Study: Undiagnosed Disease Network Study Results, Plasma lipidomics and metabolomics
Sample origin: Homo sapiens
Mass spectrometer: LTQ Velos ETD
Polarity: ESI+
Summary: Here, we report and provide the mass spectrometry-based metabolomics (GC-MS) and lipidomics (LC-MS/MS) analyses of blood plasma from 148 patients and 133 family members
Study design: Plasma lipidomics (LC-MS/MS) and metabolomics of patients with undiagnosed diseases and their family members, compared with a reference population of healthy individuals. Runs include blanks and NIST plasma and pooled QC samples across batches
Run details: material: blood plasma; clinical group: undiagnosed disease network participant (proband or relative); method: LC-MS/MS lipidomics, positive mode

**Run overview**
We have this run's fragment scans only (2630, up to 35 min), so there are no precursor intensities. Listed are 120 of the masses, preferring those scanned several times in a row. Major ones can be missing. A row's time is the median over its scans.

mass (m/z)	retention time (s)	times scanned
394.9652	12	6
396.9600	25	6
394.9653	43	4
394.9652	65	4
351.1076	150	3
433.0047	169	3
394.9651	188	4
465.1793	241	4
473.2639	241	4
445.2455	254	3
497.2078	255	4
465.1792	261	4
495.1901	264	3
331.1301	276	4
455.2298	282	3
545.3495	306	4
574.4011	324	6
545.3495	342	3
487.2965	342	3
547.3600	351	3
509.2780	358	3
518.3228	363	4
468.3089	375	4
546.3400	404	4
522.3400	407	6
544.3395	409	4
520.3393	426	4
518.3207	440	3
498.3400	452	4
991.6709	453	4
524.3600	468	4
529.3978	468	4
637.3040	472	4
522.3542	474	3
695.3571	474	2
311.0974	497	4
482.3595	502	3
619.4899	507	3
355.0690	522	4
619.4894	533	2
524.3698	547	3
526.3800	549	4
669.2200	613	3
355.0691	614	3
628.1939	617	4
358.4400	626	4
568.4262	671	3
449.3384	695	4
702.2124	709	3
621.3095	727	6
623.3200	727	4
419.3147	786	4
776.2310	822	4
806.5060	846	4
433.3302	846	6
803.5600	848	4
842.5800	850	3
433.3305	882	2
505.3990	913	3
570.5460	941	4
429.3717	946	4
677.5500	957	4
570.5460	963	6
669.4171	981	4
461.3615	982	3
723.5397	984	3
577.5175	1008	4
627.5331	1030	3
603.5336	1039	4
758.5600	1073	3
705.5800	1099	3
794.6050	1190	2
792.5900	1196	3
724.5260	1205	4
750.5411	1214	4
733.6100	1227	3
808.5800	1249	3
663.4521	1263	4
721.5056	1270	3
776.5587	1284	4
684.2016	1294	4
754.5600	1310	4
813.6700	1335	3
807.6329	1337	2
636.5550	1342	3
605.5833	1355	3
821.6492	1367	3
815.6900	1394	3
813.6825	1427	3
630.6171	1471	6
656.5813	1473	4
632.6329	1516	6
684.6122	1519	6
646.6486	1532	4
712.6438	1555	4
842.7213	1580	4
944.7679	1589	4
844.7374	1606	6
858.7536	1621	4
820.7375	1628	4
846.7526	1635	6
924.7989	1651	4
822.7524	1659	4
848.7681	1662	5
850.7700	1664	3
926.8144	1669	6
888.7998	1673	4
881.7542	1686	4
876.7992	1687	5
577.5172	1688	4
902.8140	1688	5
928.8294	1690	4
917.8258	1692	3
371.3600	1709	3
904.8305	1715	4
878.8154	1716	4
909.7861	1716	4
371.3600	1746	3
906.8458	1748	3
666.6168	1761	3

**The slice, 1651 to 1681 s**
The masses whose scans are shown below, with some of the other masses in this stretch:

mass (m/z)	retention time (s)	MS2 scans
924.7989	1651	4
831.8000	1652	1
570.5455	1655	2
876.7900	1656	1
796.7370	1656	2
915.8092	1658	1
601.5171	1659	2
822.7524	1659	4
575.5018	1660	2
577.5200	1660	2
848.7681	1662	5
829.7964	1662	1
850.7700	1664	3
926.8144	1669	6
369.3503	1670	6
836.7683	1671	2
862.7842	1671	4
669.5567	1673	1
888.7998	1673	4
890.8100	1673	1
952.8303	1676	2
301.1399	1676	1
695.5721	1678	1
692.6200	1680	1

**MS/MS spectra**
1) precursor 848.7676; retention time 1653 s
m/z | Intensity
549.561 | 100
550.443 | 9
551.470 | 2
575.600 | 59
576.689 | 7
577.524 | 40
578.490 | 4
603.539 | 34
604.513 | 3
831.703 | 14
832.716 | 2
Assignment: Tentative composition C53H102NO6+. Likely class: Glycerolipids.
Fragment ions: 549.561 C37H73O2+

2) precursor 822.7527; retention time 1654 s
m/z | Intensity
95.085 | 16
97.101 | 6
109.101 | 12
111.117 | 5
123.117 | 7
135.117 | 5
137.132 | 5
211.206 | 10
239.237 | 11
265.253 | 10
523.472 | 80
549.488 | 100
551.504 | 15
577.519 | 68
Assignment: [M+NH4]+ of TG 48:1, C51H96O6 (rule-based lipid annotation).
Fragment ions: 577.519 C37H69O4+; 551.504 C35H67O4+; 549.488 C35H65O4+; 523.472 C33H63O4+; 265.253 C18H33O+; 239.237 C16H31O+; 211.206 C14H27O+; 137.132 C10H17+; 135.117 C10H15+; 123.117 C9H15+; 111.117 C8H15+; 109.101 C8H13+; 97.101 C7H13+; 95.085 C7H11+

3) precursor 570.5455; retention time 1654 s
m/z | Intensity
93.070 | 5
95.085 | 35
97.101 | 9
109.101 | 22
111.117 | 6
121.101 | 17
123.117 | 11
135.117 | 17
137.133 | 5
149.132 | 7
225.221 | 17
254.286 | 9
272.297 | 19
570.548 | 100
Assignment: Tentative composition C35H72NO4+. This scan alone may not settle the call.
Fragment ions: 570.548 precursor; 225.221 C15H29O+; 149.132 C11H17+; 137.133 C10H17+; 135.117 C10H15+; 123.117 C9H15+; 121.101 C9H13+; 111.117 C8H15+; 109.101 C8H13+; 97.101 C7H13+; 95.085 C7H11+; 93.070 C7H9+

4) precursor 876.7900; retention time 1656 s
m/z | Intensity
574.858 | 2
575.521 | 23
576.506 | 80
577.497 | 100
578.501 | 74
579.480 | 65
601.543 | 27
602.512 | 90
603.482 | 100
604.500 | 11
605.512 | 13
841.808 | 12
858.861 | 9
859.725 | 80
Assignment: Tentative composition C55H104NO6+. What was isolated is the M+2 isotope of that ion.

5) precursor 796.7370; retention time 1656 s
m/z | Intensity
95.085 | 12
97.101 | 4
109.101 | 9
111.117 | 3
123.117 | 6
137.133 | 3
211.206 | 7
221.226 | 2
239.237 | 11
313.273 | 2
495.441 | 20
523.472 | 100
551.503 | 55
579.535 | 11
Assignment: Level 3: TG 46:0 | C49H94O6 | [M+NH4]+.
Fragment ions: 579.535 C37H71O4+; 551.503 C35H67O4+; 523.472 C33H63O4+; 495.441 C31H59O4+; 239.237 C16H31O+; 211.206 C14H27O+; 123.117 C9H15+; 109.101 C8H13+; 95.085 C7H11+

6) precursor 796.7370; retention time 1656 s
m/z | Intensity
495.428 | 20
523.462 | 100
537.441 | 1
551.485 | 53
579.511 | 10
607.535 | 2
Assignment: Ion formula C49H98NO6+; adduct and structure open.

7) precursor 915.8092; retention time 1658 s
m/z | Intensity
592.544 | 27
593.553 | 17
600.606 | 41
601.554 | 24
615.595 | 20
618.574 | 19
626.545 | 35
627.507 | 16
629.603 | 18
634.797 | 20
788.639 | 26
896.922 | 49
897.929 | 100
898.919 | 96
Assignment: Tentative composition C57H107N2O6+. Another ion of the same compound would help confirm this.

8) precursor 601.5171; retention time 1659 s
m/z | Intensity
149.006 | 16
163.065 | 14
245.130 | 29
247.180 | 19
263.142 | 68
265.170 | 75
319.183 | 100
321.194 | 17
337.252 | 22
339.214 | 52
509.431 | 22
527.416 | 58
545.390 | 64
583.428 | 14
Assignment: Tentative composition C39H69O4+. This scan alone may not settle the call. Some main peaks are unassigned, so the spectrum may be mixed.

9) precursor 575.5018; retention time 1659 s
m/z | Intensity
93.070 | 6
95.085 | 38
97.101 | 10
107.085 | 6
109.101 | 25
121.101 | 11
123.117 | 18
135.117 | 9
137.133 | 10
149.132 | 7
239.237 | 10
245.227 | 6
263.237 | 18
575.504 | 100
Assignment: Ion formula C37H67O4+; adduct and structure open. Likely class: Glycerolipids.
Fragment ions: 575.504 precursor; 263.237 C18H31O+; 245.227 C18H29+; 239.237 C16H31O+; 149.132 C11H17+; 137.133 C10H17+; 135.117 C10H15+; 123.117 C9H15+; 121.101 C9H13+; 109.101 C8H13+; 107.085 C8H11+; 97.101 C7H13+; 95.085 C7H11+; 93.070 C7H9+

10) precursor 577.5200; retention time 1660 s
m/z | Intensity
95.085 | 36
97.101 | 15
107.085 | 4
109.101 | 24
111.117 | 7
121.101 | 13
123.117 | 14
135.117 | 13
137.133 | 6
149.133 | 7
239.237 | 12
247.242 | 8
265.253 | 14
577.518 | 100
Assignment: Ion formula C37H69O4+; adduct and structure open. Likely class: Glycerolipids.
Fragment ions: 577.518 precursor; 265.253 C18H33O+; 247.242 C18H31+; 239.237 C16H31O+; 149.133 C11H17+; 137.133 C10H17+; 135.117 C10H15+; 123.117 C9H15+; 121.101 C9H13+; 111.117 C8H15+; 109.101 C8H13+; 107.085 C8H11+; 97.101 C7H13+; 95.085 C7H11+

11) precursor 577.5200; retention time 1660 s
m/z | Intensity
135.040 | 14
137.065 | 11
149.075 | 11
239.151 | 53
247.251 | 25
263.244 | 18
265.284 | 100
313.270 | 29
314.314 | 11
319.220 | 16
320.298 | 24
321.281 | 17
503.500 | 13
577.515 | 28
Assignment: Ion formula C37H69O4+; adduct and structure open. This scan alone may not settle the call. Some main peaks are unassigned, so the spectrum may be mixed.

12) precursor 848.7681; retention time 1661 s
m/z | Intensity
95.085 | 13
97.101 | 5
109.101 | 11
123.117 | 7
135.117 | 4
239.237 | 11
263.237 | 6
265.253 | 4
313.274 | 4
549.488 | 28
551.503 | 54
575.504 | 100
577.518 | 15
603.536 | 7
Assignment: [M+NH4]+ of TG 50:2, C53H98O6 (rule-based lipid annotation). Only the total of carbons and double bonds is known.
Fragment ions: 603.536 C39H71O4+; 577.518 C37H69O4+; 575.504 C37H67O4+; 551.503 C35H67O4+; 549.488 C35H65O4+; 313.274 C19H37O3+; 265.253 C18H33O+; 263.237 C18H31O+; 239.237 C16H31O+; 135.117 C10H15+; 123.117 C9H15+; 109.101 C8H13+; 97.101 C7H13+; 95.085 C7H11+

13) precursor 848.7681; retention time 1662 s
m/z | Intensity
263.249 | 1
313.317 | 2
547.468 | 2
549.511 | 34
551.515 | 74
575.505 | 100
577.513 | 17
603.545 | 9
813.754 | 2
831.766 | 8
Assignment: Ion formula C53H102NO6+; adduct and structure open.
Fragment ions: 575.505 C37H67O4+

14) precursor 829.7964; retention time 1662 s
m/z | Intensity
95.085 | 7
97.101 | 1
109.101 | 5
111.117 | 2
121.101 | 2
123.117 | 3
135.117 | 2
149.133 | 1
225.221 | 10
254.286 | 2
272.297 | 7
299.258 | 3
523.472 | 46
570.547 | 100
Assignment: By mass alone: 109.101 C8H13+, 95.085 C7H11+.

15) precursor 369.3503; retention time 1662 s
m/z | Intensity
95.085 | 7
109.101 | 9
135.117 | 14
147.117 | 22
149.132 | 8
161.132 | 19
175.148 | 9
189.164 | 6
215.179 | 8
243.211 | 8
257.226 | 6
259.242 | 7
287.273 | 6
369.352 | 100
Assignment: Ion formula C27H45+; adduct and structure open. Likely class: Steroids and steroid derivatives.
Fragment ions: 369.352 precursor; 287.273 C21H35+ loss of C6H10; 259.242 C19H31+; 257.226 C19H29+; 243.211 C18H27+; 215.179 C16H23+; 189.164 C14H21+; 175.148 C13H19+; 161.132 C12H17+; 149.132 C11H17+; 147.117 C11H15+; 135.117 C10H15+; 109.101 C8H13+; 95.085 C7H11+

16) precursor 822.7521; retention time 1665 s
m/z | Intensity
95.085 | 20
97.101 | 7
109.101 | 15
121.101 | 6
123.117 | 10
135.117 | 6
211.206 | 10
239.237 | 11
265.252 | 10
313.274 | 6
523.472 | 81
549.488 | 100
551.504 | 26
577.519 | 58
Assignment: Lipid: TG 48:1 (C51H96O6, [M+NH4]+).
Fragment ions: 577.519 C37H69O4+; 551.504 C35H67O4+; 549.488 C35H65O4+; 523.472 C33H63O4+; 313.274 C19H37O3+; 265.252 C18H33O+; 239.237 C16H31O+; 211.206 C14H27O+; 135.117 C10H15+; 123.117 C9H15+; 121.101 C9H13+; 109.101 C8H13+; 97.101 C7H13+; 95.085 C7H11+

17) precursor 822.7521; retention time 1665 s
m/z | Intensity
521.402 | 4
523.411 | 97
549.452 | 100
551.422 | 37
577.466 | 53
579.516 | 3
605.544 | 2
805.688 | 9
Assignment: Ion formula C51H100NO6+; adduct and structure open. This scan alone may not settle the call. Some main peaks are unassigned, so the spectrum may be mixed.

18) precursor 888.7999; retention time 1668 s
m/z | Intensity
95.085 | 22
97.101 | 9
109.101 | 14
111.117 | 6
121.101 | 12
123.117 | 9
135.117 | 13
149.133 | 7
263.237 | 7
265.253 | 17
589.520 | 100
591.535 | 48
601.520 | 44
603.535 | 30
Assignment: Level 3: TG 53:3 | C56H102O6 | [M+NH4]+.
Fragment ions: 603.535 C39H71O4+; 601.520 C39H69O4+; 591.535 C38H71O4+; 589.520 C38H69O4+; 265.253 C18H33O+; 263.237 C18H31O+; 149.133 C11H17+; 135.117 C10H15+; 123.117 C9H15+; 121.101 C9H13+; 111.117 C8H15+; 109.101 C8H13+; 97.101 C7H13+; 95.085 C7H11+

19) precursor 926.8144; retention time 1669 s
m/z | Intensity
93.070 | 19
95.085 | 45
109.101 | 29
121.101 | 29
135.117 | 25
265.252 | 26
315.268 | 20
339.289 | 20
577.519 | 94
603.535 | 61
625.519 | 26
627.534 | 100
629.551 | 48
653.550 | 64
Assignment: Level 3: TG 56:5 | C59H104O6 | [M+NH4]+.
Fragment ions: 653.550 C43H73O4+; 629.551 C41H73O4+; 627.534 C41H71O4+; 625.519 C41H69O4+; 603.535 C39H71O4+; 577.519 C37H69O4+; 339.289 C21H39O3+; 315.268 C22H35O+; 265.252 C18H33O+; 135.117 C10H15+; 121.101 C9H13+; 109.101 C8H13+; 95.085 C7H11+; 93.070 C7H9+

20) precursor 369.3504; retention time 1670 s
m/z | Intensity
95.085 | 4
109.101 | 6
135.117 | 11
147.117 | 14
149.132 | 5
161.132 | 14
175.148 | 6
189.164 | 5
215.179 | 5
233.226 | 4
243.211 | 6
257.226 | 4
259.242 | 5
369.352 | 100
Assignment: Ion formula C27H45+; adduct and structure open. Likely class: Steroids and steroid derivatives.
Fragment ions: 369.352 precursor; 259.242 C19H31+; 257.226 C19H29+; 243.211 C18H27+; 233.226 C17H29+; 215.179 C16H23+; 189.164 C14H21+; 175.148 C13H19+; 161.132 C12H17+; 149.132 C11H17+; 147.117 C11H15+; 135.117 C10H15+; 109.101 C8H13+; 95.085 C7H11+

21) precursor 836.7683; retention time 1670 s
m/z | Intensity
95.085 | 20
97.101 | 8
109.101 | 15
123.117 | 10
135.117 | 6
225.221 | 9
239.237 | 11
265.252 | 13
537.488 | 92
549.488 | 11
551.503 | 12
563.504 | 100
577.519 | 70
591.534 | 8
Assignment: triacylglycerol; TG 49:1; C52H98O6; [M+NH4]+.
Fragment ions: 591.534 C38H71O4+; 577.519 C37H69O4+; 563.504 C36H67O4+; 551.503 C35H67O4+; 549.488 C35H65O4+; 537.488 C34H65O4+; 265.252 C18H33O+; 239.237 C16H31O+; 225.221 C15H29O+; 135.117 C10H15+; 123.117 C9H15+; 109.101 C8H13+; 97.101 C7H13+; 95.085 C7H11+

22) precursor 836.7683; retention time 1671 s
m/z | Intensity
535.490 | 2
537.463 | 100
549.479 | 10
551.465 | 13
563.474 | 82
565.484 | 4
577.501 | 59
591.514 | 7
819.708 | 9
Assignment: Ion formula C52H102NO6+; adduct and structure open. This scan alone may not settle the call. Some main peaks are unassigned, so the spectrum may be mixed.

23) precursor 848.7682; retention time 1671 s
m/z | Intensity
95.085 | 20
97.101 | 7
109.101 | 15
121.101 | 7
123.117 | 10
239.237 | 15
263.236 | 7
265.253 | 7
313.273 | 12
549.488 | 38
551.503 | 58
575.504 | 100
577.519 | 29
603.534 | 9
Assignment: [M+NH4]+ of TG 50:2, C53H98O6 (rule-based lipid annotation).
Fragment ions: 603.534 C39H71O4+; 577.519 C37H69O4+; 575.504 C37H67O4+; 551.503 C35H67O4+; 549.488 C35H65O4+; 313.273 C19H37O3+; 265.253 C18H33O+; 263.236 C18H31O+; 239.237 C16H31O+; 123.117 C9H15+; 121.101 C9H13+; 109.101 C8H13+; 97.101 C7H13+; 95.085 C7H11+

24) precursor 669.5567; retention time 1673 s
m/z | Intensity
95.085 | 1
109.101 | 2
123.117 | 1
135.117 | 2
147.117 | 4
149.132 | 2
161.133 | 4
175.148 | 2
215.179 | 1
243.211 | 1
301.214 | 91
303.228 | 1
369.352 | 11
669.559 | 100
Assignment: A weak lead: CE 18:3, C45H74O2, [M+Na]+.
Fragment ions: 669.559 precursor; 369.352 C27H45+; 301.214 C18H30NaO2+; 161.133 C12H17+; 147.117 C11H15+

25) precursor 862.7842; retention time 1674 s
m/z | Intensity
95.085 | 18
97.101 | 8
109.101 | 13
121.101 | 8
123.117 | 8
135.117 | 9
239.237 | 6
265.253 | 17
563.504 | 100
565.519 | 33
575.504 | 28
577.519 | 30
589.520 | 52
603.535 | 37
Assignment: triacylglycerol; TG 51:2; C54H100O6; [M+NH4]+.
Fragment ions: 603.535 C39H71O4+; 589.520 C38H69O4+; 577.519 C37H69O4+; 575.504 C37H67O4+; 565.519 C36H69O4+; 563.504 C36H67O4+; 265.253 C18H33O+; 239.237 C16H31O+; 135.117 C10H15+; 123.117 C9H15+; 121.101 C9H13+; 109.101 C8H13+; 97.101 C7H13+; 95.085 C7H11+

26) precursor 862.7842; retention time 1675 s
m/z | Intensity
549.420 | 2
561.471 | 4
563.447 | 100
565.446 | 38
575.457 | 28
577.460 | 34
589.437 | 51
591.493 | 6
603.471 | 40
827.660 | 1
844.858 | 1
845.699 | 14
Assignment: Ion formula C54H104NO6+; adduct and structure open. This scan alone may not settle the call. Some main peaks are unassigned, so the spectrum may be mixed.

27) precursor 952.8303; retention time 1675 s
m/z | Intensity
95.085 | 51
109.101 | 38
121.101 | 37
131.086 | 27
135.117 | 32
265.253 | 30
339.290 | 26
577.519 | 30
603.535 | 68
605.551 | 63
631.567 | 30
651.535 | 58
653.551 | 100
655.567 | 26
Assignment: [M+NH4]+ of TG 58:6, C61H106O6 (rule-based lipid annotation).
Fragment ions: 655.567 C43H75O4+; 653.551 C43H73O4+; 651.535 C43H71O4+; 631.567 C41H75O4+; 605.551 C39H73O4+; 603.535 C39H71O4+; 577.519 C37H69O4+; 339.290 C21H39O3+; 265.253 C18H33O+; 135.117 C10H15+; 131.086 C10H11+; 121.101 C9H13+; 109.101 C8H13+; 95.085 C7H11+

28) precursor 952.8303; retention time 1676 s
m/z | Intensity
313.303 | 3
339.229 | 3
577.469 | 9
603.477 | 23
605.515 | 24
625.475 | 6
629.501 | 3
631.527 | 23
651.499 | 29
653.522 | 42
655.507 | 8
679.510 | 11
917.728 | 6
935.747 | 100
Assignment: Tentative composition C61H110NO6+. Some main peaks are unassigned, so the spectrum may be mixed.

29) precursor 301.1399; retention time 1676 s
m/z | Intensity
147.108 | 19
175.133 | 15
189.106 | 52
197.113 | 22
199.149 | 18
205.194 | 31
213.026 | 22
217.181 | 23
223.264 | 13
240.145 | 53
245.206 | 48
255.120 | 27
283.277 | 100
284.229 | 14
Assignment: Tentative composition C16H22NaO4+. This scan alone may not settle the call. Some main peaks are unassigned, so the spectrum may be mixed.

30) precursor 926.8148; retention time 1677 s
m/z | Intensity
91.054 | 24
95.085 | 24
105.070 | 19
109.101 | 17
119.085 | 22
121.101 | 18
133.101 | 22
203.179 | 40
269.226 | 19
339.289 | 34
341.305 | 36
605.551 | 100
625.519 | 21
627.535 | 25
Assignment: triacylglycerol; TG 56:5; C59H104O6; [M+NH4]+. Sum composition; the individual chains are not resolved.
Fragment ions: 627.535 C41H71O4+; 625.519 C41H69O4+; 605.551 C39H73O4+; 341.305 C21H41O3+; 339.289 C21H39O3+; 269.226 C20H29+; 203.179 C15H23+; 133.101 C10H13+; 121.101 C9H13+; 119.085 C9H11+; 109.101 C8H13+; 105.070 C8H9+; 95.085 C7H11+; 91.054 C7H7+

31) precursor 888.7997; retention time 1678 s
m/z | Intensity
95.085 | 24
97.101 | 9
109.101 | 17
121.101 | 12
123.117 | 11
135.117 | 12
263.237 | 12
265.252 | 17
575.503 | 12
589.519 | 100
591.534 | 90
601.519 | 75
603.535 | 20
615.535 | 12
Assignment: Lipid: TG 53:3 (C56H102O6, [M+NH4]+). Sum composition; the individual chains are not resolved.
Fragment ions: 615.535 C40H71O4+; 603.535 C39H71O4+; 601.519 C39H69O4+; 591.534 C38H71O4+; 589.519 C38H69O4+; 575.503 C37H67O4+; 265.252 C18H33O+; 263.237 C18H31O+; 135.117 C10H15+; 123.117 C9H15+; 121.101 C9H13+; 109.101 C8H13+; 97.101 C7H13+; 95.085 C7H11+

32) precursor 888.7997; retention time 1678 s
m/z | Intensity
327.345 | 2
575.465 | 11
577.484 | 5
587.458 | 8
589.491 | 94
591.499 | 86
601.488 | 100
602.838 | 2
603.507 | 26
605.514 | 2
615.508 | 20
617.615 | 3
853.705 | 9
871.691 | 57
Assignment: Ion formula C56H106NO6+; adduct and structure open. This scan alone may not settle the call. Some main peaks are unassigned, so the spectrum may be mixed.

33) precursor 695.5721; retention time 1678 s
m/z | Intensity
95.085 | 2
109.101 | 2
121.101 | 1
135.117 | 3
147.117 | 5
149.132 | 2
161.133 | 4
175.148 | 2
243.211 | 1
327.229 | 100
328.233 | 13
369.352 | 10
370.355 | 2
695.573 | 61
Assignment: Likely the lipid CE 20:4 (C47H76O2, [M+Na]+).
Fragment ions: 695.573 precursor; 369.352 C27H45+; 327.229 C20H32NaO2+; 161.133 C12H17+; 147.117 C11H15+

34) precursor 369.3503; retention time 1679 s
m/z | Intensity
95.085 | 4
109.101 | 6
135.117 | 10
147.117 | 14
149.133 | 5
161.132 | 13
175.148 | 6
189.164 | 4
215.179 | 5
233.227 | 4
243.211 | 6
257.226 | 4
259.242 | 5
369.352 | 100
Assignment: Ion formula C27H45+; adduct and structure open. Likely class: Steroids and steroid derivatives.
Fragment ions: 369.352 precursor; 259.242 C19H31+; 257.226 C19H29+; 243.211 C18H27+; 233.227 C17H29+; 215.179 C16H23+; 189.164 C14H21+; 175.148 C13H19+; 161.132 C12H17+; 149.133 C11H17+; 147.117 C11H15+; 135.117 C10H15+; 109.101 C8H13+; 95.085 C7H11+

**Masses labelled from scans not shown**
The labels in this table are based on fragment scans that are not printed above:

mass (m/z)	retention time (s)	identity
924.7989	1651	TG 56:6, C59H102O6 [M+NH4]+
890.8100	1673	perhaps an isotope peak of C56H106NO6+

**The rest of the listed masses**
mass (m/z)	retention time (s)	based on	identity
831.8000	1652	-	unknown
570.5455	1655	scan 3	tentatively C35H72NO4+
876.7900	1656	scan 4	perhaps an isotope peak of C55H104NO6+
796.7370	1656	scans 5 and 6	TG 46:0, C49H94O6 [M+NH4]+
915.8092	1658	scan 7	tentatively C57H107N2O6+
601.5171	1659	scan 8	tentatively C39H69O4+ (the spectrum may be mixed)
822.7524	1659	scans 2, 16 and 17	TG 48:1, C51H96O6 [M+NH4]+
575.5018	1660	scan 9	C37H67O4+
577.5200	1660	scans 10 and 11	C37H69O4+
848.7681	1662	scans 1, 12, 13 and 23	TG 50:2, C53H98O6 [M+NH4]+
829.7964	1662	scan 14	unknown
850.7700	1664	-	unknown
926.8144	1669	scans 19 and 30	TG 56:5, C59H104O6 [M+NH4]+
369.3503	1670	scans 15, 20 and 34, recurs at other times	C27H45+ (perhaps background, or a peak's tail)
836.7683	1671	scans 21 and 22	TG 49:1, C52H98O6 [M+NH4]+
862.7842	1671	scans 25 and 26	TG 51:2, C54H100O6 [M+NH4]+
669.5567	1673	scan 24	tentatively CE 18:3, C45H74O2 [M+Na]+
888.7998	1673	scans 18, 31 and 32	TG 53:3, C56H102O6 [M+NH4]+
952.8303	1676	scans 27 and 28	TG 58:6, C61H106O6 [M+NH4]+
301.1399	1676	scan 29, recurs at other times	tentatively C16H22NaO4+ (the spectrum may be mixed) (perhaps background, or a peak's tail)
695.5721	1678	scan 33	likely CE 20:4, C47H76O2 [M+Na]+
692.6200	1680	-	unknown